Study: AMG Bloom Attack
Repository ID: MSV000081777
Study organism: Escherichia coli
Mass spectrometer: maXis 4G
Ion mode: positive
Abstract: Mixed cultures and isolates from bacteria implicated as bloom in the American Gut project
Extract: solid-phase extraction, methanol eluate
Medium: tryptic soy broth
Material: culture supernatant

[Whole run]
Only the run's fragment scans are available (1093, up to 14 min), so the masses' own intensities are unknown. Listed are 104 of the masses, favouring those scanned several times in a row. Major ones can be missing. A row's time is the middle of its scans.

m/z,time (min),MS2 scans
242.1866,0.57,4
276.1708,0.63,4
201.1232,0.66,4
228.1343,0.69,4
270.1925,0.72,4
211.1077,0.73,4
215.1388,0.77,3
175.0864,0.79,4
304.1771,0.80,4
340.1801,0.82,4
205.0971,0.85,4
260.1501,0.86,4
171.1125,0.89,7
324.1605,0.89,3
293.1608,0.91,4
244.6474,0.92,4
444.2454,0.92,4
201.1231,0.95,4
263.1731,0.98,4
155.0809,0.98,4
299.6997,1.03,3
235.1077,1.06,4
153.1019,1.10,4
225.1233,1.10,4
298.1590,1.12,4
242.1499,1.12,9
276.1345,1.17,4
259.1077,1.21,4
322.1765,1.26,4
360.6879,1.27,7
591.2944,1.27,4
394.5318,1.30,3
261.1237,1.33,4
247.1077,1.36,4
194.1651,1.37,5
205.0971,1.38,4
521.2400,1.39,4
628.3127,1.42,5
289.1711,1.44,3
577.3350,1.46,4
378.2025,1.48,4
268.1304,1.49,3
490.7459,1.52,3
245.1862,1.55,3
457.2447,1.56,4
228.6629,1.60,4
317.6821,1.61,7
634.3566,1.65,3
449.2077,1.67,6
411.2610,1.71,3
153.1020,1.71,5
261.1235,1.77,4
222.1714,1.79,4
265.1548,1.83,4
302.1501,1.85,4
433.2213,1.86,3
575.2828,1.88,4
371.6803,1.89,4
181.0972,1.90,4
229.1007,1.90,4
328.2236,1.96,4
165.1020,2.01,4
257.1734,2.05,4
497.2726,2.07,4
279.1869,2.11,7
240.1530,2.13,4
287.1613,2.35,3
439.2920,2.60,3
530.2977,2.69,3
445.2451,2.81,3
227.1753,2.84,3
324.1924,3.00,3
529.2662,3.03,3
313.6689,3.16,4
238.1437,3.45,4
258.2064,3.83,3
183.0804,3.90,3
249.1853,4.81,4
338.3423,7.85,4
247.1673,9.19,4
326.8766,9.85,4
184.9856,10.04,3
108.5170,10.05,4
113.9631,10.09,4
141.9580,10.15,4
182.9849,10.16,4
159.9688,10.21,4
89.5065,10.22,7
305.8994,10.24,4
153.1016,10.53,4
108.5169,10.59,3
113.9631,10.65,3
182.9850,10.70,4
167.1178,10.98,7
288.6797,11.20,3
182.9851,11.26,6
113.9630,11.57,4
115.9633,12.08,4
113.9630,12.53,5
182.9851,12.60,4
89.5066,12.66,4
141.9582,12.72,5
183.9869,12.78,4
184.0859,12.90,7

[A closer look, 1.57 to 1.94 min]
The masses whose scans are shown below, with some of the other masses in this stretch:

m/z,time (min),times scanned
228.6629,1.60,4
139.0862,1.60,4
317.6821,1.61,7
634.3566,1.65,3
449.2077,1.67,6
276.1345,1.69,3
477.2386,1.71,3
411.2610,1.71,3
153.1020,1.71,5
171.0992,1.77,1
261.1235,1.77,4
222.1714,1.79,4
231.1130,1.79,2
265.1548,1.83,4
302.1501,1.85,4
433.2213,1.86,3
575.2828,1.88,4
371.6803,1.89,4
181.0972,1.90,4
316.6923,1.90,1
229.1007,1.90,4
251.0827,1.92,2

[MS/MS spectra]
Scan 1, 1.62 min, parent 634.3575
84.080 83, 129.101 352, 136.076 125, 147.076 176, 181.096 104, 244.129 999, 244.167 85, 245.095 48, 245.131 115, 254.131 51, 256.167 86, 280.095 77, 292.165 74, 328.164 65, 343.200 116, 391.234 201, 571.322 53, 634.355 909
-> C30H48N7O8+; most likely C30H47N7O8 as [M+H]+. No structure assigned. (p = 0.96).
Peak formulas, by exact mass:
- 634.355 = precursor
- 571.322 = C29H43N6O6+ loss of CH5NO2
- 328.164 = C18H22N3O3+
- 292.165 = C15H22N3O3+
- 181.096 = C9H13N2O2+
- 147.076 = C5H11N2O3+
- 136.076 = C8H10NO+
- 129.101 = C6H13N2O+
- 84.080 = C5H10N+
Possible structures for C30H47N7O8 [M+H]+ (probability):
- CC(C)C(NC(=O)C(CCCCN)NC(=O)C(N)Cc1ccc(O)cc1)C(=O)N1CCCC1C(=O)NC(CCC(N)=O)C(=O)O (in silico) 0.21
- CC(C)C(NC(=O)C(Cc1ccc(O)cc1)NC(=O)C(N)CCCCN)C(=O)N1CCCC1C(=O)NC(CCC(N)=O)C(=O)O (in silico) 0.04
- not listed 0.75

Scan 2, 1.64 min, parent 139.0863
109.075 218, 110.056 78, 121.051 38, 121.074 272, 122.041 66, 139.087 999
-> C7H11N2O+; most likely C7H10N2O as [M+H]+. No structure assigned. (p = 0.93).
Peak formulas, by exact mass:
- 139.087 = precursor
- 121.074 = C7H9N2+ loss of H2O
- 109.075 = C6H9N2+ loss of CH2O
Possible structures for C7H10N2O [M+H]+ (probability):
- (5,6-dimethylpyrimidin-4-yl)methanol, Cc1ncnc(CO)c1C 0.15
- [(5-methyl-2-pyridinyl)amino]methanol, Cc1ccc(NCO)nc1 0.07
- 3-(1H-imidazol-2-yl)but-3-en-1-ol, C=C(CCO)c1ncc[nH]1 0.05
- not listed 0.73

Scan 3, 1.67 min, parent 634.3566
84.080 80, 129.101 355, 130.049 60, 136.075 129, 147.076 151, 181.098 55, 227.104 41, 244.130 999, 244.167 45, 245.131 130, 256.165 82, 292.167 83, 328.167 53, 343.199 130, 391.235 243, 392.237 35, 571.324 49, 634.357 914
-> C30H48N7O8+; most likely C30H47N7O8 as [M+H]+. No structure assigned. (p = 0.97).
Peak formulas, by exact mass:
- 634.357 = precursor
- 571.324 = C29H43N6O6+ loss of CH5NO2
- 256.165 = C12H22N3O3+
- 181.098 = C9H13N2O2+
- 147.076 = C5H11N2O3+
- 136.075 = C8H10NO+
- 130.049 = C5H8NO3+
- 129.101 = C6H13N2O+
- 84.080 = C5H10N+
Possible structures for C30H47N7O8 [M+H]+ (probability):
- CC(C)C(NC(=O)C(CCCCN)NC(=O)C(N)Cc1ccc(O)cc1)C(=O)N1CCCC1C(=O)NC(CCC(N)=O)C(=O)O (in silico) 0.21
- CC(C)C(NC(=O)C(Cc1ccc(O)cc1)NC(=O)C(N)CCCCN)C(=O)N1CCCC1C(=O)NC(CCC(N)=O)C(=O)O (in silico) 0.04
- not listed 0.75

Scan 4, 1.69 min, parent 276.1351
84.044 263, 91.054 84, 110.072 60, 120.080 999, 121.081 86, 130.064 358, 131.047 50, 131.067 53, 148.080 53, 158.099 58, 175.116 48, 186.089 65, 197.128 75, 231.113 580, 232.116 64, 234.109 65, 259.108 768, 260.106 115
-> Ion formula C14H18N3O3+; adduct and structure open. (p = 1.00). Likely class: Carboxylic acids and derivatives.
Peak formulas, by exact mass:
- 259.108 = C14H15N2O3+ loss of NH3
- 234.109 = C13H16NO3+ loss of CH2N2
- 231.113 = C13H15N2O2+ loss of CH3NO
- 186.089 = C7H12N3O3+ loss of C7H6
- 130.064 = C9H8N+
- 120.080 = C8H10N+
- 91.054 = C7H7+
- 84.044 = C4H6NO+

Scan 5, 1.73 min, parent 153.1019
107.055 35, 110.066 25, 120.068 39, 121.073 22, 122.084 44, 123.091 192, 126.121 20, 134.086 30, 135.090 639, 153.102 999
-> C8H13N2O+; most likely C8H12N2O as [M+H]+. No structure assigned. (p = 0.95).
Peak formulas, by exact mass:
- 153.102 = precursor
- 135.090 = C8H11N2+ loss of H2O
- 123.091 = C7H11N2+ loss of CH2O

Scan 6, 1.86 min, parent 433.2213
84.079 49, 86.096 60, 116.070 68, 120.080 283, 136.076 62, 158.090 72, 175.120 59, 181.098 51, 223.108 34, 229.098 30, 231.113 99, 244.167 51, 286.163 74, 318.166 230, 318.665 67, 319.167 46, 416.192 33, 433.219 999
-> Tentative composition C20H29N6O5+. A better scan would help confirm this. (p = 0.67).
Peak formulas, by exact mass:
- 433.219 = precursor
- 416.192 = C20H26N5O5+ loss of NH3
- 231.113 = C13H15N2O2+
- 229.098 = C13H13N2O2+
- 223.108 = C11H15N2O3+
- 181.098 = C9H13N2O2+
- 136.076 = C8H10NO+
- 120.080 = C8H10N+
- 116.070 = C5H10NO2+
- 86.096 = C5H12N+
- 84.079 = C5H10N+
Possible structures for C20H28N6O5 [M+H]+ (probability):
- PyroGlu-Phe-Arg, NC(N)=NCCCC(NC(=O)C(Cc1ccccc1)NC(=O)C1CCC(=O)N1)C(=O)O 0.24
- not listed 0.76

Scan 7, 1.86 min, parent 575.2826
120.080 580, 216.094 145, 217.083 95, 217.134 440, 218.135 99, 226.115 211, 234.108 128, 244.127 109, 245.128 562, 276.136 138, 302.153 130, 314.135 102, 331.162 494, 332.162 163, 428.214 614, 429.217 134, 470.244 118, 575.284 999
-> Likely NC(=O)CCC(NC(=O)C1CCCN1C(=O)C1CCCN1C(=O)C(N)Cc1ccccc1)C(=O)NC(CO)C(=O)O or a close isomer (C27H38N6O8, [M+H]+). (p = 0.74).
Peak formulas, by exact mass:
- 575.284 = precursor
- 470.244 = C22H36N3O8+
- 245.128 = C14H17N2O2+
- 234.108 = C8H16N3O5+
- 226.115 = C5H16N5O5+
- 217.134 = C13H17N2O+
- 120.080 = C8H10N+

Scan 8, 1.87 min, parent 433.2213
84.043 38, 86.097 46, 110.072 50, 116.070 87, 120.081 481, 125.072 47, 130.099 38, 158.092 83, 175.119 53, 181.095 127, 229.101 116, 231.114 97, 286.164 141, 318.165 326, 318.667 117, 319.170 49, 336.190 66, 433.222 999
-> Tentative composition C20H29N6O5+. A better scan would help confirm this. (p = 0.66).
Peak formulas, by exact mass:
- 433.222 = precursor
- 336.190 = C17H26N3O4+ loss of C3H3N3O
- 175.119 = C6H15N4O2+
- 158.092 = C6H12N3O2+
- 125.072 = C6H9N2O+
- 120.081 = C8H10N+
- 116.070 = C5H10NO2+
- 86.097 = C5H12N+
- 84.043 = C4H6NO+
Possible structures for C20H28N6O5 [M+H]+ (probability):
- PyroGlu-Phe-Arg, NC(N)=NCCCC(NC(=O)C(Cc1ccccc1)NC(=O)C1CCC(=O)N1)C(=O)O 0.24
- not listed 0.76

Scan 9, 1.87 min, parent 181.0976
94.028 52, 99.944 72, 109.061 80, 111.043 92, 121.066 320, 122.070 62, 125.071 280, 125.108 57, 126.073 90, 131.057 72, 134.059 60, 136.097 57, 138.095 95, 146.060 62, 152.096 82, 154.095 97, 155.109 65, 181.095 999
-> Tentative composition C9H13N2O2+. A better scan would help confirm this.

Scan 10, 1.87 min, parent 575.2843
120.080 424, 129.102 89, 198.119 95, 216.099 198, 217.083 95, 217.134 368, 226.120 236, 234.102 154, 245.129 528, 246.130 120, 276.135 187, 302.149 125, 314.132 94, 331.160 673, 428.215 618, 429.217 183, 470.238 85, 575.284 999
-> Likely NC(=O)CCC(NC(=O)C1CCCN1C(=O)C1CCCN1C(=O)C(N)Cc1ccccc1)C(=O)NC(CO)C(=O)O or a close isomer (C27H38N6O8, [M+H]+). (p = 0.73).
Peak formulas, by exact mass:
- 575.284 = precursor
- 470.238 = C24H32N5O5+
- 331.160 = C13H23N4O6+
- 302.149 = C16H20N3O3+
- 245.129 = C14H17N2O2+
- 234.102 = C15H12N3+
- 217.134 = C13H17N2O+
- 129.102 = C6H13N2O+
- 120.080 = C8H10N+

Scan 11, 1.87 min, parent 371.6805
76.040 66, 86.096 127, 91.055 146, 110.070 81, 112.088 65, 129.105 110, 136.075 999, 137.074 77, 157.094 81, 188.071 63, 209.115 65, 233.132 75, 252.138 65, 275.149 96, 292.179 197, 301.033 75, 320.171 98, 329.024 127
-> By mass alone: 91.055 C7H7+, 86.096 C5H12N+, 76.040 C2H6NO2+.

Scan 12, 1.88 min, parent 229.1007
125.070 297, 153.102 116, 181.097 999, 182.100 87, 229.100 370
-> [M+H]+ of C10H16N2O2S; a weak lead is cyclo(methionylpropyl), CSCCC1NC(=O)C2CCCN2C1=O or something close to it. (p = 0.60).
Peak formulas, by exact mass:
- 229.100 = precursor
- 181.097 = C9H13N2O2+ loss of CH4S
- 153.102 = C8H13N2O+ loss of C2H4OS
- 125.070 = C6H9N2O+

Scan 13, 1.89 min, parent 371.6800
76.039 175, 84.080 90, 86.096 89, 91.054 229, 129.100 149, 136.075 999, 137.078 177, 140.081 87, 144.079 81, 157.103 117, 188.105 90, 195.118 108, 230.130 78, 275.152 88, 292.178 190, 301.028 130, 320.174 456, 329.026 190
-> By mass alone: 86.096 C5H12N+, 84.080 C5H10N+, 76.039 C2H6NO2+.

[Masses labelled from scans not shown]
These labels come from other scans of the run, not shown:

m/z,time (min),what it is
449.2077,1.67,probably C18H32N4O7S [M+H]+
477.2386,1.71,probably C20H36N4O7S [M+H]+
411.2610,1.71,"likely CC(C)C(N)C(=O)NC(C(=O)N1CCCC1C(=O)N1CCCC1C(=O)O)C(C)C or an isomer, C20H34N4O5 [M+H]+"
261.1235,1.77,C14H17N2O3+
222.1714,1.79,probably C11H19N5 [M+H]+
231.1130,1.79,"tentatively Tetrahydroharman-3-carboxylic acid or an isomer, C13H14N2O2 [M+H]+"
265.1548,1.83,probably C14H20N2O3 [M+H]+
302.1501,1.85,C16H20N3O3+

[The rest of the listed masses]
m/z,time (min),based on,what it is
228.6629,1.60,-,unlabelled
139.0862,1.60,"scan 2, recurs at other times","probably C7H10N2O [M+H]+ (perhaps background, or a peak's tail)"
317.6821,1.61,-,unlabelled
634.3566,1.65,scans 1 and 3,probably C30H47N7O8 [M+H]+
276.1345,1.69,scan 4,C14H18N3O3+
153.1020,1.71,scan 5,probably C8H12N2O [M+H]+
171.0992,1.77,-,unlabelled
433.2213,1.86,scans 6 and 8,tentatively C20H29N6O5+
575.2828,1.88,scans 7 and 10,"likely NC(=O)CCC(NC(=O)C1CCCN1C(=O)C1CCCN1C(=O)C(N)Cc1ccccc1)C(=O)NC(CO)C(=O)O or an isomer, C27H38N6O8 [M+H]+"
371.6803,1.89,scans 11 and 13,unlabelled
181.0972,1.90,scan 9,tentatively C9H13N2O2+
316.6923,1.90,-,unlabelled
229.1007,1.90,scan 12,"tentatively cyclo(methionylpropyl) or an isomer, C10H16N2O2S [M+H]+"
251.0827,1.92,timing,probably [M+Na]+ of the molecule that gives 229.1007 (tentatively cyclo(methionylpropyl) or an isomer)

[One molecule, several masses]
- At 1.90 min, 2 masses probably come from one molecule, tentatively cyclo(methionylpropyl) or an isomer (C10H16N2O2S): 229.1007 [M+H]+ and 251.0827 [M+Na]+.